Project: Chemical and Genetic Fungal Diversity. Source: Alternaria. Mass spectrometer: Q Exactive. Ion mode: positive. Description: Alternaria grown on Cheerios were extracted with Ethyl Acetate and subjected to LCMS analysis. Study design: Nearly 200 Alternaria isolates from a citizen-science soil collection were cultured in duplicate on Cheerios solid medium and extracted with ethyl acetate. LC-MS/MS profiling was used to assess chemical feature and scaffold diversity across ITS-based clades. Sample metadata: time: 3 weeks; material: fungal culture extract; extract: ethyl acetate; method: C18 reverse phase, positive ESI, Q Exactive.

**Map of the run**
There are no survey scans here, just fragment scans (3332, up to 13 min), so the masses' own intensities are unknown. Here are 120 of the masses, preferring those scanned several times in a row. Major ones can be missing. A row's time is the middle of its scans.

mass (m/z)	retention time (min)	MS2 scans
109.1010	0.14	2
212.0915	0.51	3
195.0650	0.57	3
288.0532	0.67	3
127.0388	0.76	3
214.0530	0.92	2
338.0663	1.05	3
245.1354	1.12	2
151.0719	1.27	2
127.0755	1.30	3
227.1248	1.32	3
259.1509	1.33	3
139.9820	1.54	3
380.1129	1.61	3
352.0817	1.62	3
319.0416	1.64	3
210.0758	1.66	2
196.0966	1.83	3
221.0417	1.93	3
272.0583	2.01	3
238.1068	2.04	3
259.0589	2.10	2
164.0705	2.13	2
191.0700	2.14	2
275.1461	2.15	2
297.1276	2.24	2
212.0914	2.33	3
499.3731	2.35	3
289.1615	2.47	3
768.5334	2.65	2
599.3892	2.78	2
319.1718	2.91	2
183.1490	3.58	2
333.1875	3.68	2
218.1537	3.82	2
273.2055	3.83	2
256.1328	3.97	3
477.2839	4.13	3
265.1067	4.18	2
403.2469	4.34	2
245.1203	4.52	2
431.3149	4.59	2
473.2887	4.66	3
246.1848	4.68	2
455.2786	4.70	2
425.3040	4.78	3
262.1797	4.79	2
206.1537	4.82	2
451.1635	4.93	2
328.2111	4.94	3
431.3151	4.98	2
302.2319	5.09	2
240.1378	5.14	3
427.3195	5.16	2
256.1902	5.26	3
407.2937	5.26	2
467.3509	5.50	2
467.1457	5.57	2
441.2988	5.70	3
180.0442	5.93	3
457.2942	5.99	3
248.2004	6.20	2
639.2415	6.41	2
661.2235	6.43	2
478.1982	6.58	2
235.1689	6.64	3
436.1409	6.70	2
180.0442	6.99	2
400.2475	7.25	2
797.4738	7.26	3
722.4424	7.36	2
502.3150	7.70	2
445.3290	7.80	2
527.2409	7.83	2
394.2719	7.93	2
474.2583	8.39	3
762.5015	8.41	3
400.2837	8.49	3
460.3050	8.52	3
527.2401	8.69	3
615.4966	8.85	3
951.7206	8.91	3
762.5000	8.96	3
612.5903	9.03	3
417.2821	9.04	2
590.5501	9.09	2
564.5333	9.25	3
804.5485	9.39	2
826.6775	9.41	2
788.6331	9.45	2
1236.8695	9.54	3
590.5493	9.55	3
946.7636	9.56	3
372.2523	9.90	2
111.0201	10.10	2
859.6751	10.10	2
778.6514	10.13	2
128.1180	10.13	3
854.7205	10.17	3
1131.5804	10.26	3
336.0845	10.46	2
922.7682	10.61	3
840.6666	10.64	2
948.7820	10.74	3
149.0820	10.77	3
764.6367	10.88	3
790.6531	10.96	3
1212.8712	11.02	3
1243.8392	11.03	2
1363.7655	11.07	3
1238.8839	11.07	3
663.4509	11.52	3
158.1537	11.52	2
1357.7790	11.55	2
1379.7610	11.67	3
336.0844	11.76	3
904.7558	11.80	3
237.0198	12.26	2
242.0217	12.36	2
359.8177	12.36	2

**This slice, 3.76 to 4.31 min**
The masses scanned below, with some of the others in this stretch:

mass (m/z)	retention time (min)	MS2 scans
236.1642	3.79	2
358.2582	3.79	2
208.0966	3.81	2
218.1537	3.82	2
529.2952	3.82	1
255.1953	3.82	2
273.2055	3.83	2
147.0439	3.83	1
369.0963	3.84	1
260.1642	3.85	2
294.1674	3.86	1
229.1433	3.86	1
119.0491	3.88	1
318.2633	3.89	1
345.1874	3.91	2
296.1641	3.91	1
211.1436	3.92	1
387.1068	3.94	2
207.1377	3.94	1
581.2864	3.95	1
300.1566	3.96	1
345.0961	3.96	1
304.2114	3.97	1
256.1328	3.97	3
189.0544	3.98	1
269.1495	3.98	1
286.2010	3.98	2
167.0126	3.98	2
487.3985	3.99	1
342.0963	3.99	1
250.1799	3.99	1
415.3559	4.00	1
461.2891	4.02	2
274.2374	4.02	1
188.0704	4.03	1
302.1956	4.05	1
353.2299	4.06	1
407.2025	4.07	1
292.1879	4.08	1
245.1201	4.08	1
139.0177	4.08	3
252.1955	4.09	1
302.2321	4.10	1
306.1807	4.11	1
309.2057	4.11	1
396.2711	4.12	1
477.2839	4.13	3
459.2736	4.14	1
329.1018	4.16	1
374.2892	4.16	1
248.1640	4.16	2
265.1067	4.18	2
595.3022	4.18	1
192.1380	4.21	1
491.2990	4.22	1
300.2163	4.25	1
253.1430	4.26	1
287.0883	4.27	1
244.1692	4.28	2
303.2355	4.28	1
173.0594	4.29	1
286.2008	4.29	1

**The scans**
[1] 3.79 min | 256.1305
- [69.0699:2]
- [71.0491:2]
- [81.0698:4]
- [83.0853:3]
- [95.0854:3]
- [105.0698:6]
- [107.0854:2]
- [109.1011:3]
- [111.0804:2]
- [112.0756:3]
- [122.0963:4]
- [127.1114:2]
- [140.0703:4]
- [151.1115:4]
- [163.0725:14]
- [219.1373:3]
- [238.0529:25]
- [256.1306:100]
Likely formula C14H19NO2 ([M+Na]+, ion C14H19NNaO2+). Another ion of the same compound would help confirm this.
Peaks: 69.0699: C5H9+; 71.0491: C4H7O+; 81.0698: C6H9+; 83.0853: C6H11+; 95.0854: C7H11+; 105.0698: C8H9+; 107.0854: C8H11+; 109.1011: C8H13+; 111.0804: C7H11O+; 112.0756: C6H10NO+; 122.0963: C8H12N+; 127.1114: C8H15O+; 140.0703: C7H10NO2+; 151.1115: C10H15O+; 163.0725: C8H12NaO2+; 219.1373: C14H19O2+; 256.1306: C14H19NNaO2+ (precursor)

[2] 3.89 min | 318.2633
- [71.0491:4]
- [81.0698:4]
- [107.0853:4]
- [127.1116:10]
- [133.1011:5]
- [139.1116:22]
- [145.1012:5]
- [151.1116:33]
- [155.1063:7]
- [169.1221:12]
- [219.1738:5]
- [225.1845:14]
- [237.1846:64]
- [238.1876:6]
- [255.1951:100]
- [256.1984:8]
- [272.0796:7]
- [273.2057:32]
Likely formula C17H32O4 ([M+NH4]+, ion C17H36NO4+).
Peaks: 71.0491: C4H7O+; 127.1116: C8H15O+; 133.1011: C10H13+; 139.1116: C9H15O+; 145.1012: C11H13+; 151.1116: C10H15O+; 155.1063: C9H15O2+; 169.1221: C10H17O2+; 219.1738: C15H23O+; 225.1845: C14H25O2+; 237.1846: C15H25O2+; 255.1951: C15H27O3+; 273.2057: C15H29O4+

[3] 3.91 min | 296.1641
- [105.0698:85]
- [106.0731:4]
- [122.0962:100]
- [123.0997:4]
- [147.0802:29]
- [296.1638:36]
Likely formula C19H21NO2 ([M+H]+, ion C19H22NO2+).
Peaks: 105.0698: C8H9+; 122.0962: C8H12N+; 147.0802: C10H11O+; 296.1638: C19H22NO2+ (precursor)
Chance of each structure for C19H21NO2 [M+H]+: 2-(3,4-dihydro-2H-chromen-6-yl)-N-(2-phenylethyl)acetamide, O=C(Cc1ccc2c(c1)CCCO2)NCCc1ccccc1 (0.21); none of these (0.79)

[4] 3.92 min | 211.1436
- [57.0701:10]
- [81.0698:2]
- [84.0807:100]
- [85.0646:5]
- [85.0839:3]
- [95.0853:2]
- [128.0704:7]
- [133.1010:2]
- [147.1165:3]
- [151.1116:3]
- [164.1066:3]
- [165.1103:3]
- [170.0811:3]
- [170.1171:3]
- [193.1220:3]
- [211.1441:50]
The ion is C11H19N2O2+.
Peaks: 57.0701: C4H9+; 84.0807: C5H10N+; 85.0646: C5H9O+; 128.0704: C6H10NO2+; 211.1441: C11H19N2O2+ (precursor)

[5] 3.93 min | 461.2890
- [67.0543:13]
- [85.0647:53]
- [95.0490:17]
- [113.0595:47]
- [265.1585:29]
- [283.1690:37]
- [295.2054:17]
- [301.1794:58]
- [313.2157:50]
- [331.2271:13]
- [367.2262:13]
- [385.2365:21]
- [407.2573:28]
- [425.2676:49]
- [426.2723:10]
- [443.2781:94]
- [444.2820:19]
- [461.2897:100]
The ion is C27H41O6+.
Peaks: 67.0543: C5H7+; 85.0647: C5H9O+; 95.0490: C6H7O+; 113.0595: C6H9O2+; 283.1690: C19H23O2+; 295.2054: C21H27O+; 301.1794: C19H25O3+; 313.2157: C21H29O2+; 331.2271: C21H31O3+; 367.2262: C24H31O3+; 385.2365: C24H33O4+; 407.2573: C27H35O3+; 425.2676: C27H37O4+; 443.2781: C27H39O5+; 461.2897: C27H41O6+ (precursor)

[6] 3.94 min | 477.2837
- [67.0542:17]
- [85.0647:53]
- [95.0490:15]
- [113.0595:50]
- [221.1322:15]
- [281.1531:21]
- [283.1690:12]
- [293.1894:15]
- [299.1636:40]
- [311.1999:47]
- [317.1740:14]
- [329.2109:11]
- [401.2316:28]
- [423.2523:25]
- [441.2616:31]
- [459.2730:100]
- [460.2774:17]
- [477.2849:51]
The ion is C27H41O7+.
Peaks: 67.0542: C5H7+; 85.0647: C5H9O+; 95.0490: C6H7O+; 113.0595: C6H9O2+; 221.1322: C17H17+; 283.1690: C19H23O2+; 299.1636: C19H23O3+; 311.1999: C21H27O2+; 317.1740: C19H25O4+; 329.2109: C21H29O3+; 401.2316: C24H33O5+; 423.2523: C27H35O4+; 441.2616: C27H37O5+; 459.2730: C27H39O6+; 477.2849: C27H41O7+ (precursor)

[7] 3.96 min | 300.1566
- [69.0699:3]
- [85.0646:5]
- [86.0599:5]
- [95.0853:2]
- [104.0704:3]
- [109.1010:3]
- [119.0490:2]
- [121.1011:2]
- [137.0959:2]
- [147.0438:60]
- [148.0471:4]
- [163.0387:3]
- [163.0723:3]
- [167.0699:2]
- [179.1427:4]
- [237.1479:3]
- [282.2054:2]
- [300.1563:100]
Likely formula C16H23NO3 ([M+Na]+, ion C16H23NNaO3+).
Peaks: 69.0699: C5H9+; 85.0646: C5H9O+; 86.0599: C4H8NO+; 95.0853: C7H11+; 104.0704: C4H10NO2+; 109.1010: C8H13+; 119.0490: C8H7O+; 147.0438: C9H7O2+; 163.0387: C9H7O3+; 163.0723: C8H12NaO2+; 179.1427: C12H19O+; 237.1479: C14H21O3+; 300.1563: C16H23NNaO3+ (precursor)

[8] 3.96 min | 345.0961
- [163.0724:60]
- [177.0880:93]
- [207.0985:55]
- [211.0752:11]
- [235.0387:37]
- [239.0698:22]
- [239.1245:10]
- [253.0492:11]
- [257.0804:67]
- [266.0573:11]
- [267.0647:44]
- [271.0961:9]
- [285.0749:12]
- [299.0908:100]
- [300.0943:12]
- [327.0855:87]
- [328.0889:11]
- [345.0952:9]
Likely formula C18H16O7 ([M+H]+, ion C18H17O7+).
Peaks: 211.0752: C14H11O2+; 239.0698: C15H11O3+; 253.0492: C15H9O4+; 257.0804: C15H13O4+; 266.0573: C16H10O4+•; 267.0647: C16H11O4+; 271.0961: C16H15O4+; 285.0749: C16H13O5+; 299.0908: C17H15O5+; 327.0855: C18H15O6+; 345.0952: C18H17O7+ (precursor)
Chance of each structure for C18H16O7 [M+H]+: COc1cc(C=O)cc(-c2cc(C=CC(=O)O)cc(OC)c2O)c1O (0.23); COC(=O)C(=Cc1ccc(O)c(O)c1)c1c(C=O)ccc(OC)c1O (0.03); none of these (0.74)

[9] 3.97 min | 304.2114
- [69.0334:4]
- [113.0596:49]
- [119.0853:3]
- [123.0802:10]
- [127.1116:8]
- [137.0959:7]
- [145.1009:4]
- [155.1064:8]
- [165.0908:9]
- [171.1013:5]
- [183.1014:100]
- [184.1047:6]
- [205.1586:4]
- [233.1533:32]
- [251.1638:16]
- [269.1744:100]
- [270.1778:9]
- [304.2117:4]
Likely formula C15H26O5 ([M+NH4]+, ion C15H30NO5+).
Peaks: 113.0596: C6H9O2+; 123.0802: C8H11O+; 127.1116: C8H15O+; 137.0959: C9H13O+; 155.1064: C9H15O2+; 165.0908: C10H13O2+; 171.1013: C9H15O3+; 205.1586: C14H21O+; 233.1533: C15H21O2+; 251.1638: C15H23O3+; 269.1744: C15H25O4+; 304.2117: C15H30NO5+ (precursor)

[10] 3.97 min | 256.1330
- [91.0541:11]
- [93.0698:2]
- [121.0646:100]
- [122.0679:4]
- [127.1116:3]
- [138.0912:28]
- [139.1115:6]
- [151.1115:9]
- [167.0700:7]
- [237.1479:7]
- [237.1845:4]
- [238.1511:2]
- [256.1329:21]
[M+H]+ of C16H17NO2; best candidate, uncertain: N-[2-(4-hydroxyphenyl)ethyl]-2-phenylacetamide, O=C(Cc1ccccc1)NCCc1ccc(O)cc1.
Peaks: 91.0541: C7H7+; 121.0646: C8H9O+; 138.0912: C8H12NO+; 151.1115: C10H15O+; 256.1329: C16H18NO2+ (precursor)
Chance of each structure for C16H17NO2 [M+H]+: N-[2-(4-hydroxyphenyl)ethyl]-2-phenylacetamide, O=C(Cc1ccccc1)NCCc1ccc(O)cc1 (0.64); none of these (0.36)

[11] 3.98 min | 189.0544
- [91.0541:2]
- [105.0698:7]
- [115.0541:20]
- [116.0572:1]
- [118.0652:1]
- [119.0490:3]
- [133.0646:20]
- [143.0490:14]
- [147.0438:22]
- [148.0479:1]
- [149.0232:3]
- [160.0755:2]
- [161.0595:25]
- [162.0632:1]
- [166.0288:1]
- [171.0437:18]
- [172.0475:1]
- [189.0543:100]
The ion is C11H9O3+.
Peaks: 91.0541: C7H7+; 105.0698: C8H9+; 115.0541: C9H7+; 119.0490: C8H7O+; 133.0646: C9H9O+; 143.0490: C10H7O+; 147.0438: C9H7O2+; 149.0232: C8H5O3+; 161.0595: C10H9O2+; 171.0437: C11H7O2+; 189.0543: C11H9O3+ (precursor)

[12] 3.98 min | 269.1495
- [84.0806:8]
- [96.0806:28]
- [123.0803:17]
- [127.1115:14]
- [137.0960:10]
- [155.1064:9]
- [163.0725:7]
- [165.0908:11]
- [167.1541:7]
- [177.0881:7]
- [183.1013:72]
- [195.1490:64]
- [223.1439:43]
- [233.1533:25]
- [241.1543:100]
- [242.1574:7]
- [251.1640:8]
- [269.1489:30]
Likely formula C13H20N2O4 ([M+H]+, ion C13H21N2O4+).
Peaks: 84.0806: C5H10N+; 96.0806: C6H10N+; 123.0803: C8H11O+; 127.1115: C8H15O+; 137.0960: C9H13O+; 155.1064: C9H15O2+; 165.0908: C10H13O2+; 167.1541: C10H19N2+; 183.1013: C10H15O3+; 195.1490: C11H19N2O+; 223.1439: C12H19N2O2+; 241.1543: C12H21N2O3+; 269.1489: C13H21N2O4+ (precursor)
Chance of each structure for C13H20N2O4 [M+H]+: Gramipiperazine B, CCC(C)C1NC(=O)C2CCCC(C(=O)O)N2C1=O (0.24); CC(C)CC1NC(=O)C2CCCC(C(=O)O)N2C1=O (in silico) (0.03); none of these (0.73)

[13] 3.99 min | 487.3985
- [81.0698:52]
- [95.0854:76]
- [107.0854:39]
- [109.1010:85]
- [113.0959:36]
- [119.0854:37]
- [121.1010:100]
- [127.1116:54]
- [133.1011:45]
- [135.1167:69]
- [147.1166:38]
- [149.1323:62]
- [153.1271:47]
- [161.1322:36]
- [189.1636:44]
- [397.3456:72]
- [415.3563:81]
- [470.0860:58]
Likely formula C28H54O6 ([M+H]+, ion C28H55O6+). Likely class: Prenol lipids.
Peaks: 81.0698: C6H9+; 95.0854: C7H11+; 107.0854: C8H11+; 109.1010: C8H13+; 113.0959: C7H13O+; 119.0854: C9H11+; 121.1010: C9H13+; 127.1116: C8H15O+; 133.1011: C10H13+; 135.1167: C10H15+; 147.1166: C11H15+; 149.1323: C11H17+; 153.1271: C10H17O+; 161.1322: C12H17+; 189.1636: C14H21+; 397.3456: C28H45O+; 415.3563: C28H47O2+

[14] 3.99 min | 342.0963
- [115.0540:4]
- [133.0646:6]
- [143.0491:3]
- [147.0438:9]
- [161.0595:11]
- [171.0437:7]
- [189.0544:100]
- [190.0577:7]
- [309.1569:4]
The ion is C18H16NO6+. Likely class: Benzene and substituted derivatives.
Peaks: 133.0646: C9H9O+; 147.0438: C9H7O2+; 161.0595: C10H9O2+; 171.0437: C11H7O2+; 189.0544: C11H9O3+

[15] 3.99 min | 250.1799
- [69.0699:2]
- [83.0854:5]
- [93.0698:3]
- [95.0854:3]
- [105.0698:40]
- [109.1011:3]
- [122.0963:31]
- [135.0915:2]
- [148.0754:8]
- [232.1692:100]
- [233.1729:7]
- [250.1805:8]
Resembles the [M+H]+ spectrum of 3-hydroxydecanoyl phenethylamine (CCCCCCCC(O)CC(=O)NCCc1ccccc1, m/z 292.2271); the precursor differs by -C3H6. Likely C15H23NO2, observed as [M+H]+. Suggests C3H6 fewer (shorter chain). Treat the relationship as a lead only.
Peaks: 69.0699: C5H9+; 83.0854: C6H11+; 93.0698: C7H9+; 95.0854: C7H11+; 105.0698: C8H9+; 109.1011: C8H13+; 122.0963: C8H12N+; 148.0754: C9H10NO+; 232.1692: C15H22NO+; 250.1805: C15H24NO2+ (precursor)

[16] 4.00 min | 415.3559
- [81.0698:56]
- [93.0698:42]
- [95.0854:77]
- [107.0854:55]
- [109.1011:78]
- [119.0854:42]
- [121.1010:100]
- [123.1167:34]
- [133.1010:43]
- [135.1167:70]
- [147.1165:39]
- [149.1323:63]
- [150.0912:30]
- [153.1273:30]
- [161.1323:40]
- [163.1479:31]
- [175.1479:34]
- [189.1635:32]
The ion is C28H47O2+.
Peaks: 81.0698: C6H9+; 93.0698: C7H9+; 95.0854: C7H11+; 107.0854: C8H11+; 109.1011: C8H13+; 119.0854: C9H11+; 121.1010: C9H13+; 123.1167: C9H15+; 133.1010: C10H13+; 135.1167: C10H15+; 147.1165: C11H15+; 149.1323: C11H17+; 153.1273: C10H17O+; 161.1323: C12H17+; 163.1479: C12H19+; 175.1479: C13H19+; 189.1635: C14H21+

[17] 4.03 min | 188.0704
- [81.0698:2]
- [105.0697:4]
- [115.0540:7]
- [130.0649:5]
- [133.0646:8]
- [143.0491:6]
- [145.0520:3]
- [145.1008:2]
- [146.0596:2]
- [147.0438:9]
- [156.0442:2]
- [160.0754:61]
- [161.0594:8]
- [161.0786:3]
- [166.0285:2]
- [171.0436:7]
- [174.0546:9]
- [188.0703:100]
The ion is C11H10NO2+.
Peaks: 105.0697: C8H9+; 115.0540: C9H7+; 130.0649: C9H8N+; 133.0646: C9H9O+; 143.0491: C10H7O+; 146.0596: C9H8NO+; 147.0438: C9H7O2+; 160.0754: C10H10NO+; 161.0594: C10H9O2+; 171.0436: C11H7O2+; 174.0546: C10H8NO2+; 188.0703: C11H10NO2+ (precursor)

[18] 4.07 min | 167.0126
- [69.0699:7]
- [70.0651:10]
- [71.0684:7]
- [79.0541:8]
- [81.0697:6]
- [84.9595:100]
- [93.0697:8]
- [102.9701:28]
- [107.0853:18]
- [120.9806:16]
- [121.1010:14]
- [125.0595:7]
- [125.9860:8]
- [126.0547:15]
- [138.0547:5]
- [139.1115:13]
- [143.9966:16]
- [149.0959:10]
Reads as calcium adduct ion (CaC5H7N2O2+).

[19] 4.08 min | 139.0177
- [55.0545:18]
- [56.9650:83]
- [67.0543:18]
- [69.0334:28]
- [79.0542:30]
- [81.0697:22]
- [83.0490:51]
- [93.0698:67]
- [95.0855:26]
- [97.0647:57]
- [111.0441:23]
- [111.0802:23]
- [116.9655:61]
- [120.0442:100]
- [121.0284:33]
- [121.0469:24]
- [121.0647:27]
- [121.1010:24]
Reads as calcium adduct ion (CaC4H7N2O+). A better scan would help confirm this.

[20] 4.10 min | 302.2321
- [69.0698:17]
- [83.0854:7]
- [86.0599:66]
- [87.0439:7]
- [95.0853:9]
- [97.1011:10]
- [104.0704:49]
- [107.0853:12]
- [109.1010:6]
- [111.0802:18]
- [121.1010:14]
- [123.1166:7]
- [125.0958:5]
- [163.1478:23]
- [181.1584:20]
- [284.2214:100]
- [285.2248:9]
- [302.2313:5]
The ion is C16H32NO4+. Likely class: Carboxylic acids and derivatives.
Peaks: 69.0698: C5H9+; 83.0854: C6H11+; 86.0599: C4H8NO+; 87.0439: C4H7O2+; 95.0853: C7H11+; 97.1011: C7H13+; 104.0704: C4H10NO2+; 107.0853: C8H11+; 109.1010: C8H13+; 111.0802: C7H11O+; 121.1010: C9H13+; 123.1166: C9H15+; 125.0958: C8H13O+; 163.1478: C12H19+; 181.1584: C12H21O+; 284.2214: C16H30NO3+; 302.2313: C16H32NO4+ (precursor)

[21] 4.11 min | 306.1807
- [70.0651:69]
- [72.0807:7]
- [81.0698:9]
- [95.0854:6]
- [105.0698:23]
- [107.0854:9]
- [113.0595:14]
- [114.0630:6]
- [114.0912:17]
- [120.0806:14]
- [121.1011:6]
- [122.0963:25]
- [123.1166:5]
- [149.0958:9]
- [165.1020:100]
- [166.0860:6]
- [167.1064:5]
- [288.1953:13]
Ion formula probably C16H24N3O3+.
Peaks: 70.0651: C4H8N+; 72.0807: C4H10N+; 81.0698: C6H9+; 95.0854: C7H11+; 105.0698: C8H9+; 107.0854: C8H11+; 113.0595: C6H9O2+; 114.0912: C6H12NO+; 120.0806: C8H10N+; 121.1011: C9H13+; 122.0963: C8H12N+; 123.1166: C9H15+; 149.0958: C10H13O+; 165.1020: C9H13N2O+; 166.0860: C9H12NO2+

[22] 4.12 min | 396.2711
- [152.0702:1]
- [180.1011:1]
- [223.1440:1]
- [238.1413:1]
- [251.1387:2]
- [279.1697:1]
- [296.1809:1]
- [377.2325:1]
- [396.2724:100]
The ion is C20H39NNaO5+. Another ion of the same compound would help confirm this.

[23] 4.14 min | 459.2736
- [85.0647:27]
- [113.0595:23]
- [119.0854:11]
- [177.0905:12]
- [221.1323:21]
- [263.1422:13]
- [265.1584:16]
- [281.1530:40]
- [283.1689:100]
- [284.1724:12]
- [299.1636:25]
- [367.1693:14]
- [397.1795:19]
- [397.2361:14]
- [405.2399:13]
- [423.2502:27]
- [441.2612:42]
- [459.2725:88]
The ion is C27H39O6+. A better scan would help confirm this.
Peaks: 85.0647: C5H9O+; 113.0595: C6H9O2+; 119.0854: C9H11+; 177.0905: C11H13O2+; 221.1323: C17H17+; 265.1584: C19H21O+; 281.1530: C19H21O2+; 283.1689: C19H23O2+; 299.1636: C19H23O3+; 397.2361: C25H33O4+; 441.2612: C27H37O5+; 459.2725: C27H39O6+ (precursor)

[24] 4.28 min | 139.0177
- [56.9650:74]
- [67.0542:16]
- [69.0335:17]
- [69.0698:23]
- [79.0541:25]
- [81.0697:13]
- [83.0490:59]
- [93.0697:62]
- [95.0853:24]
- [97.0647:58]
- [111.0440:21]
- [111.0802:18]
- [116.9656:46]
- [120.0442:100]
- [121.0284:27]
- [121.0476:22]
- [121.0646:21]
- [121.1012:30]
Reads as calcium adduct ion (CaC4H7N2O+). A better scan would help confirm this.

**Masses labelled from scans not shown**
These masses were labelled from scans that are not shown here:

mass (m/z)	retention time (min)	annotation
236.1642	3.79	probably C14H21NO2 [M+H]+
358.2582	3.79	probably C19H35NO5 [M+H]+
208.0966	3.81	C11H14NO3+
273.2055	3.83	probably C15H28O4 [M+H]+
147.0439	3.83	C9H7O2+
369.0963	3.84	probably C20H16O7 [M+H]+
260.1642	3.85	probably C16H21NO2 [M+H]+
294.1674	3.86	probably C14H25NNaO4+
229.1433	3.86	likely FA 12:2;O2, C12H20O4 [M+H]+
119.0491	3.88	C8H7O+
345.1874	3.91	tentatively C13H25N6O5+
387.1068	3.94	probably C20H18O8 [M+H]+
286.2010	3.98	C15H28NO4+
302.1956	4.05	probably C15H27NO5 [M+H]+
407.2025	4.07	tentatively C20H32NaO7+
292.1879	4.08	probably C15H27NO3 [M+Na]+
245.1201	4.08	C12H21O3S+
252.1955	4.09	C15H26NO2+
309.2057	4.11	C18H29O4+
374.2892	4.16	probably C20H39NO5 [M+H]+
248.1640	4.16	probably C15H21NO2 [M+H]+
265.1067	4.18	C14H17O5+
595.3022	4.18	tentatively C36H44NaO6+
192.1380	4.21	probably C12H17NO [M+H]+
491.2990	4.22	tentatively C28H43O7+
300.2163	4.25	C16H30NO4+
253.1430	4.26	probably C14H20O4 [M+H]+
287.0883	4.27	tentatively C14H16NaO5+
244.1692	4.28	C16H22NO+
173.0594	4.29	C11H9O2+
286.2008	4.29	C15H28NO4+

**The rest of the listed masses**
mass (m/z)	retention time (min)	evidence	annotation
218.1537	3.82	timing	probably [M+H-H2O]+ of the molecule that gives 236.1642 (C14H21NO2)
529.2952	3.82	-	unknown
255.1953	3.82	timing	probably [M+H-H2O]+ of the molecule that gives 273.2055 (C15H28O4)
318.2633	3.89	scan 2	probably C17H32O4 [M+NH4]+
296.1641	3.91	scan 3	probably C19H21NO2 [M+H]+
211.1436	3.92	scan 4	C11H19N2O2+
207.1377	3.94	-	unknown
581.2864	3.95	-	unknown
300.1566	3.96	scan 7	probably C16H23NO3 [M+Na]+
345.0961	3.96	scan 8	probably C18H16O7 [M+H]+
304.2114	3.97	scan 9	probably C15H26O5 [M+NH4]+
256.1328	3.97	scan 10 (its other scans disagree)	tentatively N-[2-(4-hydroxyphenyl)ethyl]-2-phenylacetamide, C16H17NO2 [M+H]+
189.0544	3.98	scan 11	C11H9O3+
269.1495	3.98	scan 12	probably C13H20N2O4 [M+H]+
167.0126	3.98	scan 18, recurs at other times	probably a calcium adduct ion (perhaps background, or a peak's tail)
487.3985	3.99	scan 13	probably C28H54O6 [M+H]+
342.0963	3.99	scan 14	C18H16NO6+
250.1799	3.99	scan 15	probably C15H23NO2 [M+H]+
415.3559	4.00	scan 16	C28H47O2+
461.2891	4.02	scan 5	C27H41O6+
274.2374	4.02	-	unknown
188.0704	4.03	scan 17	C11H10NO2+
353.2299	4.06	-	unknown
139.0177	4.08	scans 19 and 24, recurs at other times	probably a calcium adduct ion (perhaps background, or a peak's tail)
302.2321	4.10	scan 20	C16H32NO4+
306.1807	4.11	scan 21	tentatively C16H24N3O3+
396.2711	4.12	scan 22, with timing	probably [M+Na]+ of the molecule that gives 374.2892 (C20H39NO5)
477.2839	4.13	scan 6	C27H41O7+
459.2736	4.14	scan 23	probably C27H39O6+
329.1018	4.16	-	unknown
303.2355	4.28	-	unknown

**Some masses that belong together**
- At 3.79 min, 2 masses probably come from one molecule, C14H21NO2: 236.1642 [M+H]+ and 218.1537 [M+H-H2O]+.
- At 3.83 min, 2 masses probably come from one molecule, C15H28O4: 273.2055 [M+H]+ and 255.1953 [M+H-H2O]+.
- At 4.16 min, 2 masses probably come from one molecule, C20H39NO5: 374.2892 [M+H]+ and 396.2711 [M+Na]+.